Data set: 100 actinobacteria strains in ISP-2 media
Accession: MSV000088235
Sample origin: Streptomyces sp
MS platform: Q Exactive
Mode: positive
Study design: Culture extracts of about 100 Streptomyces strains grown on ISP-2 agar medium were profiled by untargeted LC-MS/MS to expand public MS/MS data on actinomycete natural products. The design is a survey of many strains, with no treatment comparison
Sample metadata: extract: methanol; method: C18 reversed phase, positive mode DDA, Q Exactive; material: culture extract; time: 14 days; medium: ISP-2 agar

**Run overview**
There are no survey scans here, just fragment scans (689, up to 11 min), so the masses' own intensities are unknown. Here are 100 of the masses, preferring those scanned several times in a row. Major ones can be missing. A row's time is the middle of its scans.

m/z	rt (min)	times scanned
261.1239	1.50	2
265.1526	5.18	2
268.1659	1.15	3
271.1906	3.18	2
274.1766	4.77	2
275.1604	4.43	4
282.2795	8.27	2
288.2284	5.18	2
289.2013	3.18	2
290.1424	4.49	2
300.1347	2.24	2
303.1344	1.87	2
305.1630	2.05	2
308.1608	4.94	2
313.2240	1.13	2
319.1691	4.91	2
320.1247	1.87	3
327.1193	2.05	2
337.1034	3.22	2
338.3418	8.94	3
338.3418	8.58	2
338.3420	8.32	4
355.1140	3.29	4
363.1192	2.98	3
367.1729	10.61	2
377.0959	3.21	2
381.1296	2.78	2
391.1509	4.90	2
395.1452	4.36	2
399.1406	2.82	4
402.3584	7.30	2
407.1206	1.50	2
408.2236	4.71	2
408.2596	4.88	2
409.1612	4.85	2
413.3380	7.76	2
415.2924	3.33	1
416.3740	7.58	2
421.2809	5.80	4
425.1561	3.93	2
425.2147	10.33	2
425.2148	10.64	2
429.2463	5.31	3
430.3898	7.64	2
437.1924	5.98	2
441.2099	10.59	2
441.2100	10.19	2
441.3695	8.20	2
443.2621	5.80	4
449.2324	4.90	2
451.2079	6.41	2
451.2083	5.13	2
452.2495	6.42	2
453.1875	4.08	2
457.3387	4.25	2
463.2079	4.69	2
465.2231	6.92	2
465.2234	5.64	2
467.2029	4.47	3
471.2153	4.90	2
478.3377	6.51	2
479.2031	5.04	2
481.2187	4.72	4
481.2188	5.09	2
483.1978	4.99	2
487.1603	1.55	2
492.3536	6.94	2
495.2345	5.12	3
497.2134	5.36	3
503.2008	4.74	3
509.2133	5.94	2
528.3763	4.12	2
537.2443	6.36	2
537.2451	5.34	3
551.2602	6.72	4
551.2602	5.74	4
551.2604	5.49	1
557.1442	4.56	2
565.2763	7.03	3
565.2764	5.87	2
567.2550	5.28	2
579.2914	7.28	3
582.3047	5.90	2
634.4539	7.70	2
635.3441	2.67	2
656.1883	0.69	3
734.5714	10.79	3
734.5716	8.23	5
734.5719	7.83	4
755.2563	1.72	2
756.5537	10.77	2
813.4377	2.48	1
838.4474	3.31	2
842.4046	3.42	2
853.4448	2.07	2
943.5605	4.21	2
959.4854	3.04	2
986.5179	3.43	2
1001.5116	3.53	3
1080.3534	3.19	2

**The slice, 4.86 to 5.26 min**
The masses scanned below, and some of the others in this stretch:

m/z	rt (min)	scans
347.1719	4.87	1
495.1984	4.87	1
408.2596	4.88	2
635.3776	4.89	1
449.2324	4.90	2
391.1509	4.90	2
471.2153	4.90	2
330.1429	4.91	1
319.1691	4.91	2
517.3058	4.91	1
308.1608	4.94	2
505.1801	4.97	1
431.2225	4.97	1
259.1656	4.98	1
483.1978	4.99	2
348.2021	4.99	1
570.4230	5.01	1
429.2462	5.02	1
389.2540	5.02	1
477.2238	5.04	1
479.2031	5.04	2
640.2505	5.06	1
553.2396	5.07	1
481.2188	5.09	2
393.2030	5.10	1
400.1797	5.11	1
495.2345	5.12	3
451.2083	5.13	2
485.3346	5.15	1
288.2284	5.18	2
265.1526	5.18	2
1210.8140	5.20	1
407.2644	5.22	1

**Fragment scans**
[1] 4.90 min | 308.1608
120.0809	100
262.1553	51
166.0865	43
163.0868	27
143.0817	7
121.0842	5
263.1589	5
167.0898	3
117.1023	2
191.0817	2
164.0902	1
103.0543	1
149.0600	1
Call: Ion C15H22N3O4+, likely [M+H]+ of C15H21N3O4; structure open. (p = 0.83). Class: Carboxylic acids and derivatives.
Fragment ions: 262.1553 = C14H20N3O2+ (loss of CH2O2); 166.0865 = C9H12NO2+; 163.0868 = C9H11N2O+; 143.0817 = C6H11N2O2+; 120.0809 = C8H10N+

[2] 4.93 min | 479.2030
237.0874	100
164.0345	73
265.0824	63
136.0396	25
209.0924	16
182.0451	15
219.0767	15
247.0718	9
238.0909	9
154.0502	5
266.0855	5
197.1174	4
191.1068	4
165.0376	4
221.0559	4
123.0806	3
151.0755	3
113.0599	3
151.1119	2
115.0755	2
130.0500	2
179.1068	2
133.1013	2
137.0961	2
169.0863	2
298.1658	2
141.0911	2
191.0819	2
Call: [M+H]+ of C23H30N2O9; a weak lead is Antimycin A6a, CCC1C(=O)OC(C)C(NC(=O)c2cccc(NC=O)c2O)C(=O)OC(C)C1OC(=O)C(C)C or something close to it. (p = 0.52). Class: Benzene and substituted derivatives.
Ranked candidates for C23H30N2O9 [M+H]+: Antimycin A6a, CCC1C(=O)OC(C)C(NC(=O)c2cccc(NC=O)c2O)C(=O)OC(C)C1OC(=O)C(C)C: 9%; CCCC(=O)OC1C(C)OC(=O)C(NC(=O)c2cccc(NC=O)c2O)C(C)OC(=O)C1CC: 9%; CC(C)CC(=O)OC1C(C)OC(=O)C(NC(=O)c2cccc(NC=O)c2O)C(C)OC(=O)C1C: 4%; CCC1C(=O)OC(C)C(NC(=O)c2cccc(NC=O)c2O)C(=O)OC(C)C1CCCC(=O)O: 4%; CCCCC1C(=O)OC(C)C(NC(=O)c2cccc(NC=O)c2O)C(=O)OC(C)C1OC(C)=O: 3%; other: 71%
Fragment ions: 265.0824 = C12H13N2O5+; 247.0718 = C12H11N2O4+; 237.0874 = C11H13N2O4+; 219.0767 = C11H11N2O3+; 209.0924 = C10H13N2O3+; 197.1174 = C11H17O3+; 182.0451 = C8H8NO4+; 164.0345 = C8H6NO3+; 154.0502 = C7H8NO3+; 136.0396 = C7H6NO2+

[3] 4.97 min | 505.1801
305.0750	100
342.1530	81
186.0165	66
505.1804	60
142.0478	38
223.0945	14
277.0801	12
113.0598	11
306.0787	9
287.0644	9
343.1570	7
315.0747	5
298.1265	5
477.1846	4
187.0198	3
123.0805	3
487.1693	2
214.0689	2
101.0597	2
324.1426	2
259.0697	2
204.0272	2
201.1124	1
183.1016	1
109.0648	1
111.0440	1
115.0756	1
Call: Ion C22H30N2NaO10+, likely [M+Na]+ of C22H30N2O10; structure open. (p = 0.98).
Fragment ions: 505.1804 = C22H30N2NaO10+ precursor; 477.1846 = C21H30N2NaO9+ (loss of CO); 305.0750 = C12H14N2NaO6+; 298.1265 = C12H21NNaO6+; 287.0644 = C12H12N2NaO5+; 277.0801 = C11H14N2NaO5+; 223.0945 = C10H16NaO4+; 186.0165 = C8H5NNaO3+; 142.0478 = C4H9NNaO3+; 113.0598 = C6H9O2+

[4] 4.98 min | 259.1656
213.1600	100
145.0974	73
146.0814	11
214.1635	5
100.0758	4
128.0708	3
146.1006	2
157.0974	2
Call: Ion C12H23N2O4+, likely [M+H]+ of C12H22N2O4; structure open. (p = 0.97). Class: Carboxylic acids and derivatives.
Ranked candidates for C12H22N2O4 [M+H]+: CC(C)CC(=NO)C(=O)NC(CC(C)C)C(=O)O: 36%; other: 64%
Fragment ions: 213.1600 = C11H21N2O2+ (loss of CH2O2); 146.0814 = C6H12NO3+; 145.0974 = C6H13N2O2+; 100.0758 = C5H10NO+

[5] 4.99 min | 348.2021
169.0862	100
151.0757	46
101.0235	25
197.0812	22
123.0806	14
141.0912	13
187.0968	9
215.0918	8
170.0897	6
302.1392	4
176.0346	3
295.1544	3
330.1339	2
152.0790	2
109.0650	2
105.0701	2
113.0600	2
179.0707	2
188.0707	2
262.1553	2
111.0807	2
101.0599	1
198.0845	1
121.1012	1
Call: Best ion formula, uncertain: C16H30NO7+. (p = 0.64).
Fragment ions: 215.0918 = C10H15O5+; 187.0968 = C9H15O4+; 169.0862 = C9H13O3+; 151.0757 = C9H11O2+; 141.0912 = C8H13O2+; 123.0806 = C8H11O+; 101.0235 = C4H5O3+

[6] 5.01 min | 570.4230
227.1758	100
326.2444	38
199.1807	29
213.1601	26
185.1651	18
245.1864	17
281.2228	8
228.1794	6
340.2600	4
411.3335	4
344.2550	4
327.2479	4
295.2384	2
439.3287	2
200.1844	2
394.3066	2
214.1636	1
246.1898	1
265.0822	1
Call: Ion C29H56N5O6+, likely [M+H]+ of C29H55N5O6; structure open. (p = 0.97).
Fragment ions: 411.3335 = C22H43N4O3+; 344.2550 = C17H34N3O4+; 340.2600 = C18H34N3O3+; 326.2444 = C17H32N3O3+; 281.2228 = C16H29N2O2+; 245.1864 = C12H25N2O3+; 227.1758 = C12H23N2O2+; 213.1601 = C11H21N2O2+; 199.1807 = C11H23N2O+; 185.1651 = C10H21N2O+

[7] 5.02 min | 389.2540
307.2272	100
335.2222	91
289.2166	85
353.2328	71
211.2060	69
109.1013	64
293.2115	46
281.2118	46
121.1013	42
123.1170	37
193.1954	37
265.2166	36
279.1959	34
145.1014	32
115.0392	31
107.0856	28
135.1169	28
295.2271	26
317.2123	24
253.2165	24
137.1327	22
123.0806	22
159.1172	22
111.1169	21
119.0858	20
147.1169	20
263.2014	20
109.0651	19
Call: Best ion formula, uncertain: C20H37O7+. (p = 0.87).
Ranked candidates for C20H36O7 [M+H]+: 2-hydroxyheptadecane-1,2,3-tricarboxylic acid, CCCCCCCCCCCCCCC(C(=O)O)C(O)(CC(=O)O)C(=O)O: 4%; CC(C)(CCCCCCCCCCCC(O)(CC(=O)O)CC(=O)O)C(=O)O: 4%; 3-hydroxy-15-methylhexadecane-1,3,15-tricarboxylic acid, CC(C)(CCCCCCCCCCCC(O)(CCC(=O)O)C(=O)O)C(=O)O: 3%; other: 89%
Fragment ions: 353.2328 = C20H33O5+ (loss of 2 H2O); 335.2222 = C20H31O4+ (loss of 3 H2O); 317.2123 = C20H29O3+; 307.2272 = C19H31O3+; 295.2271 = C18H31O3+ (loss of C2H6O4); 293.2115 = C18H29O3+; 289.2166 = C19H29O2+; 281.2118 = C17H29O3+; 279.1959 = C17H27O3+; 265.2166 = C17H29O2+; 263.2014 = C17H27O2+; 253.2165 = C16H29O2+; 211.2060 = C14H27O+; 193.1954 = C14H25+; 159.1172 = C12H15+; 147.1169 = C11H15+; 145.1014 = C11H13+; 137.1327 = C10H17+; 135.1169 = C10H15+; 123.1170 = C9H15+; 123.0806 = C8H11O+; 121.1013 = C9H13+; 119.0858 = C9H11+; 115.0392 = C5H7O3+; 111.1169 = C8H15+; 109.1013 = C8H13+; 109.0651 = C7H9O+; 107.0856 = C8H11+

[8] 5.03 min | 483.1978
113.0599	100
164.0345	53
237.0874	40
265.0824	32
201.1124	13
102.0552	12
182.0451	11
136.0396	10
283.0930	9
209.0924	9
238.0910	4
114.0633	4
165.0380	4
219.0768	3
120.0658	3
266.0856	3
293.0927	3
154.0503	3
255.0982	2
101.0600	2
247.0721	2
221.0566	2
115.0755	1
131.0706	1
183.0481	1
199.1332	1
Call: Appears at about the same time as scan 3, and together they fit one molecule, C22H30N2O10, as [M+Na]+ there and [M+H]+ here. The ion is then C22H31N2O10+.
Fragment ions: 283.0930 = C12H15N2O6+; 265.0824 = C12H13N2O5+; 237.0874 = C11H13N2O4+; 209.0924 = C10H13N2O3+; 201.1124 = C10H17O4+; 182.0451 = C8H8NO4+; 164.0345 = C8H6NO3+; 136.0396 = C7H6NO2+; 113.0599 = C6H9O2+; 102.0552 = C4H8NO2+

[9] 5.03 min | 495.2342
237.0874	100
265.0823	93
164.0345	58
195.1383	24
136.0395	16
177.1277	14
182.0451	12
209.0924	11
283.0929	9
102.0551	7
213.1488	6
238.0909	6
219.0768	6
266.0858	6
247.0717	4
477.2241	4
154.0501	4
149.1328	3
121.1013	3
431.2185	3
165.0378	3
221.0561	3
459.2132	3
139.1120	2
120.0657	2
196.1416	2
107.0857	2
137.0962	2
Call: Ion C24H35N2O9+, likely [M+H]+ of C24H34N2O9; structure open. (p = 0.96). Class: Benzene and substituted derivatives.
Fragment ions: 283.0929 = C12H15N2O6+; 265.0823 = C12H13N2O5+; 247.0717 = C12H11N2O4+; 237.0874 = C11H13N2O4+; 219.0768 = C11H11N2O3+; 213.1488 = C12H21O3+; 209.0924 = C10H13N2O3+; 195.1383 = C12H19O2+; 182.0451 = C8H8NO4+; 177.1277 = C12H17O+; 164.0345 = C8H6NO3+; 136.0395 = C7H6NO2+; 102.0551 = C4H8NO2+

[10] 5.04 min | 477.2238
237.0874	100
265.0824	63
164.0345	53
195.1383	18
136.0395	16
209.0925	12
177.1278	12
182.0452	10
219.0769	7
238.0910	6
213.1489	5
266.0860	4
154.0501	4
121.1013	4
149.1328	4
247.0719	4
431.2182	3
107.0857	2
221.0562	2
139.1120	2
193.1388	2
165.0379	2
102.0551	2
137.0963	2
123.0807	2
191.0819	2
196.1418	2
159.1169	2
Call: Ion C24H33N2O8+, likely [M+H]+ of C24H32N2O8; structure open. (p = 0.95). Class: Benzene and substituted derivatives.
Ranked candidates for C24H32N2O8 [M+H]+: CC1OC(=O)C(CC2CCCCC2)C(O)C(C)OC(=O)C1NC(=O)c1cccc(NC=O)c1O: 19%; CCCCC1C(=O)OC(C)C(NC(=O)c2cccc(NC=O)c2O)C(=O)OC(C)C1CC(C)=O (in silico): 3%; other: 78%
Fragment ions: 265.0824 = C12H13N2O5+; 237.0874 = C11H13N2O4+; 219.0769 = C11H11N2O3+; 213.1489 = C12H21O3+; 209.0925 = C10H13N2O3+; 195.1383 = C12H19O2+; 182.0452 = C8H8NO4+; 177.1278 = C12H17O+; 164.0345 = C8H6NO3+; 136.0395 = C7H6NO2+

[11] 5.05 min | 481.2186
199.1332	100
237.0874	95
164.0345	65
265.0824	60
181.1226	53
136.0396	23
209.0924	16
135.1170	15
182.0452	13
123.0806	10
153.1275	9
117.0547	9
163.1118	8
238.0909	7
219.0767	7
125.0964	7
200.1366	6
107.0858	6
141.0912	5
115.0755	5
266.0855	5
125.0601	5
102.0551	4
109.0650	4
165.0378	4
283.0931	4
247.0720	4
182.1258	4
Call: Ion C23H33N2O9+, likely [M+H]+ of C23H32N2O9; structure open. (p = 0.99). Class: Benzene and substituted derivatives.
Fragment ions: 265.0824 = C12H13N2O5+; 237.0874 = C11H13N2O4+; 219.0767 = C11H11N2O3+; 209.0924 = C10H13N2O3+; 199.1332 = C11H19O3+; 182.0452 = C8H8NO4+; 181.1226 = C11H17O2+; 164.0345 = C8H6NO3+; 163.1118 = C11H15O+; 153.1275 = C10H17O+; 141.0912 = C8H13O2+; 136.0396 = C7H6NO2+; 135.1170 = C10H15+; 125.0964 = C8H13O+; 125.0601 = C7H9O2+; 123.0806 = C8H11O+; 117.0547 = C5H9O3+; 115.0755 = C6H11O2+; 109.0650 = C7H9O+; 107.0858 = C8H11+; 102.0551 = C4H8NO2+

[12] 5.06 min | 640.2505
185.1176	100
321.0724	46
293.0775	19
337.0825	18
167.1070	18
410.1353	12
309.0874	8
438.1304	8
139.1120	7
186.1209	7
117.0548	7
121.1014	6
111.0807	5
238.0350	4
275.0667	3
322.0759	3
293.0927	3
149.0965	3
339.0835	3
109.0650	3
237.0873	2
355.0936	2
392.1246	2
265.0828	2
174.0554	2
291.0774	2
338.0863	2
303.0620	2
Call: Low-mass fragments fit 139.1120 C9H15O+, 121.1014 C9H13+, 117.0548 C5H9O3+, 111.0807 C7H11O+. No confident formula. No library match.

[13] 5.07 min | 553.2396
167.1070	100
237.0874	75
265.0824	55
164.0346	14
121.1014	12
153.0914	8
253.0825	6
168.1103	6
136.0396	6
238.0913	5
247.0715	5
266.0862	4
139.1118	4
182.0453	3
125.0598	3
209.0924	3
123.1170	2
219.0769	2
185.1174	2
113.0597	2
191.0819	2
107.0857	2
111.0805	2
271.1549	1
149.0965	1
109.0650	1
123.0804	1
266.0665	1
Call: Low-mass fragments fit 121.1014 C9H13+. Ranked ion formulas (unconfirmed): C26H37N2O11+ 0.22. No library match.

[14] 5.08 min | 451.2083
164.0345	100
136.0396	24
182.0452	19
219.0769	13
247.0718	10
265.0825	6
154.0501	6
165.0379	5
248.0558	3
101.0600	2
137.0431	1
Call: Ion C22H31N2O8+, likely [M+H]+ of C22H30N2O8; structure open. (p = 0.95). Class: Benzene and substituted derivatives.
Ranked candidates for C22H30N2O8 [M+H]+: Urauchimycin A, CCC(C)CC1C(=O)OC(C)C(NC(=O)c2cccc(NC=O)c2O)C(=O)OC(C)C1O: 16%; Urauchimycin B, CC(C)CCC1C(=O)OC(C)C(NC(=O)c2cccc(NC=O)c2O)C(=O)OC(C)C1O: 11%; Kitamycin C, CCCCCC1C(=O)OC(C)C(NC(=O)c2cccc(NC=O)c2O)C(=O)OC(C)C1O: 7%; other: 66%
Fragment ions: 265.0825 = C12H13N2O5+; 247.0718 = C12H11N2O4+; 219.0769 = C11H11N2O3+; 182.0452 = C8H8NO4+; 164.0345 = C8H6NO3+; 154.0501 = C7H8NO3+; 136.0396 = C7H6NO2+

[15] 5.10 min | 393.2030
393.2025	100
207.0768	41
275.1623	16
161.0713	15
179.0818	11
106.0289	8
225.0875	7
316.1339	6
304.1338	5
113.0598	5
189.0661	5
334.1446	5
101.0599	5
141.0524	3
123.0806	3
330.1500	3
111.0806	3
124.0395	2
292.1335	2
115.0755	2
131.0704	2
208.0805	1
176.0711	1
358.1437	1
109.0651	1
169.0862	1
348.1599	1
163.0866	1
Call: Best ion formula, uncertain: C23H30NaO4+. Another ion of the same compound would help confirm this.

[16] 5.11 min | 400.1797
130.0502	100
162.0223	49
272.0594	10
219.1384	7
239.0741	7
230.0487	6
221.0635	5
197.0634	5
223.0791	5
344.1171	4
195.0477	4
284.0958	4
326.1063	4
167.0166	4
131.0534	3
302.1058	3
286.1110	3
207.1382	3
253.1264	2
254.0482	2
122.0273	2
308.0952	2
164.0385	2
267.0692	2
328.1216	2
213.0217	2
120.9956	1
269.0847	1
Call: Best ion formula, uncertain: C19H30NO6S+. (p = 0.88). Class: Carboxylic acids and derivatives.
Fragment ions: 344.1171 = C15H22NO6S+ (loss of C4H8); 272.0594 = C11H14NO5S+; 239.0741 = C12H15O3S+; 230.0487 = C9H12NO4S+; 223.0791 = C12H15O2S+; 221.0635 = C12H13O2S+; 219.1384 = C14H19O2+; 197.0634 = C10H13O2S+; 162.0223 = C5H8NO3S+; 130.0502 = C5H8NO3+

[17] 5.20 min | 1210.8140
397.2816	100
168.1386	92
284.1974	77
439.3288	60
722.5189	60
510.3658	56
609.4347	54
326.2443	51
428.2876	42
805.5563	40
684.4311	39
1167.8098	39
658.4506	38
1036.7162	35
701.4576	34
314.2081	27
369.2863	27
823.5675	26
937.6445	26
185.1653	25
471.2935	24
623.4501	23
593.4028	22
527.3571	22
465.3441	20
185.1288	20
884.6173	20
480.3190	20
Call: Best ion formula, uncertain: C61H109N11NaO12+. (p = 0.60).
Ranked candidates for C61H109N11O12 [M+Na]+: Cyclosporin B, CC=CCC(C)C(O)C1C(=O)NC(C)C(=O)N(C)CC(=O)N(C)C(CC(C)C)C(=O)NC(C(C)C)C(=O)N(C)C(CC(C)C)C(=O)NC(C)C(=O)NC(C)C(=O)N(C)C(CC(C)C)C(=O)N(C)C(CC(C)C)C(=O)N(C)C(C(C)C)C(=O)N1C: 14%; Cyclosporin E, CC=CCC(C)C(O)C1C(=O)NC(CC)C(=O)N(C)CC(=O)N(C)C(CC(C)C)C(=O)NC(C(C)C)C(=O)N(C)C(CC(C)C)C(=O)NC(C)C(=O)NC(C)C(=O)N(C)C(CC(C)C)C(=O)N(C)C(CC(C)C)C(=O)NC(C(C)C)C(=O)N1C: 8%; cyclosporin A metabolite M21, CC=CCC(C)C(O)C1C(=O)NC(CC)C(=O)N(C)CC(=O)NC(CC(C)C)C(=O)NC(C(C)C)C(=O)N(C)C(CC(C)C)C(=O)NC(C)C(=O)NC(C)C(=O)N(C)C(CC(C)C)C(=O)N(C)C(CC(C)C)C(=O)N(C)C(C(C)C)C(=O)N1C: 6%; CC=CCC(C)C(O)C1C(=O)NC(CC)C(=O)N(C)CC(=O)N(C)C(CC(C)C)C(=O)NC(CC)C(=O)N(C)C(CC(C)C)C(=O)NC(C)C(=O)NC(C)C(=O)N(C)C(CC(C)C)C(=O)N(C)C(CC(C)C)C(=O)N(C)C(C(C)C)C(=O)N1C: 4%; other: 68%
Fragment ions: 1167.8098 = C60H108N10NaO11+ (loss of HNCO); 185.1653 = C10H21N2O+; 185.1288 = C9H17N2O2+; 168.1386 = C10H18NO+

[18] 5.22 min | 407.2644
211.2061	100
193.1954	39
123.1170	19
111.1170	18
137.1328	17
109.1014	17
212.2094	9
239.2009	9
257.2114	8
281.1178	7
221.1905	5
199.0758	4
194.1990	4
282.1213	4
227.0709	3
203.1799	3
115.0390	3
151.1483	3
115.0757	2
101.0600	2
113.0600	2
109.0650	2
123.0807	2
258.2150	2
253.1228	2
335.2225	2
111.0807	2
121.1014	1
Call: Ion C20H39O8+, likely [M+H]+ of C20H38O8; structure open. Another ion of the same compound would help confirm this. (p = 0.91).
Fragment ions: 257.2114 = C15H29O3+; 239.2009 = C15H27O2+; 221.1905 = C15H25O+; 211.2061 = C14H27O+; 193.1954 = C14H25+; 137.1328 = C10H17+; 123.1170 = C9H15+; 111.1170 = C8H15+; 109.1014 = C8H13+

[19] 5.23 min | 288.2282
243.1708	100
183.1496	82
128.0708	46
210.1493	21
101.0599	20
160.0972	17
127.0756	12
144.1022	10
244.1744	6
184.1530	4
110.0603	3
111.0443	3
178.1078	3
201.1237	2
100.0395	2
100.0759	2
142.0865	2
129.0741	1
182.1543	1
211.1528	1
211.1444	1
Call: Losses from the precursor: C2H7N to 243.1708. Low-mass fragments fit 160.0972 C7H14NO3+, 144.1022 C7H14NO2+, 128.0708 C6H10NO2+, 127.0756 C7H11O2+, 101.0599 C5H9O2+. Ranked ion formulas (unconfirmed): C14H30N3O3+ 0.43. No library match.

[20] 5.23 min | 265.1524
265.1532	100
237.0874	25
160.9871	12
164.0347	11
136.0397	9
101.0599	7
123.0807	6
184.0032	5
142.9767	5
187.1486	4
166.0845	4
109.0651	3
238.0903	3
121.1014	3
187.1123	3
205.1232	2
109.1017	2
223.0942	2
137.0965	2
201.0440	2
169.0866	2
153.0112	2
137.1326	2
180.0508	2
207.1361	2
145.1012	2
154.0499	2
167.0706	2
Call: Low-mass fragments fit 169.0866 C9H13O3+, 137.1326 C10H17+, 137.0965 C9H13O+, 123.0807 C8H11O+, 121.1014 C9H13+, 109.1017 C8H13+, 109.0651 C7H9O+, 101.0599 C5H9O2+. No confident formula. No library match.

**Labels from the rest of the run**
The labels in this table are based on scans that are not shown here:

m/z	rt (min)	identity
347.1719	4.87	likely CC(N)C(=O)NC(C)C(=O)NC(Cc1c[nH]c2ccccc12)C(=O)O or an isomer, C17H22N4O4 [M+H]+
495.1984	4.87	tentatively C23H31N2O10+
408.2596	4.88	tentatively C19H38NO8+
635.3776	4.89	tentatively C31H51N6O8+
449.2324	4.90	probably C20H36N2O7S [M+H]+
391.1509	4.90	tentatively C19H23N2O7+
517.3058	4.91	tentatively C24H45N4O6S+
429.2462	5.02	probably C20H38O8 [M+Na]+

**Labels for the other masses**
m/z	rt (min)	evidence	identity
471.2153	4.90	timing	probably [M+Na]+ of the molecule that gives 449.2324 (C20H36N2O7S)
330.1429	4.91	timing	probably [M+Na]+ of the molecule that gives 308.1608 (C15H21N3O4)
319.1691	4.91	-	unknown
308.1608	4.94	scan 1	probably C15H21N3O4 [M+H]+
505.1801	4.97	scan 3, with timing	probably [M+Na]+ of the molecule that gives 483.1978 (C22H30N2O10)
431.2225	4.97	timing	probably [M+H-H2O]+ of the molecule that gives 449.2324 (C20H36N2O7S)
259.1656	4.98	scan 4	probably C12H22N2O4 [M+H]+
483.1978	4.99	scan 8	probably C22H30N2O10 [M+H]+
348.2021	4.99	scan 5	tentatively C16H30NO7+
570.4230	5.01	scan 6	probably C29H55N5O6 [M+H]+
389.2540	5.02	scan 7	tentatively C20H37O7+
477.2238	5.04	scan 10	probably C24H32N2O8 [M+H]+
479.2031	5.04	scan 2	tentatively Antimycin A6a or an isomer, C23H30N2O9 [M+H]+
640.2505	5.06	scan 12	unknown
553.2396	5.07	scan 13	unknown
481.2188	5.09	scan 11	probably C23H32N2O9 [M+H]+
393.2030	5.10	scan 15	tentatively C23H30NaO4+
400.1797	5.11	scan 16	tentatively C19H30NO6S+
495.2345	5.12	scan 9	probably C24H34N2O9 [M+H]+
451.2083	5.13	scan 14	probably C22H30N2O8 [M+H]+
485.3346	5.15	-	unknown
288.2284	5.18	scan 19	unknown
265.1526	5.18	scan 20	unknown
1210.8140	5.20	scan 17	tentatively C61H109N11NaO12+
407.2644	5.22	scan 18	probably C20H38O8 [M+H]+

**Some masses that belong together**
- At 4.90 min, 3 masses probably come from one molecule, C20H36N2O7S: 449.2324 [M+H]+, 471.2153 [M+Na]+ and 431.2225 [M+H-H2O]+.
- At 4.94 min, 2 masses probably come from one molecule, C15H21N3O4: 308.1608 [M+H]+ and 330.1429 [M+Na]+.
- At 4.99 min, 2 masses probably come from one molecule, C22H30N2O10: 483.1978 [M+H]+ and 505.1801 [M+Na]+.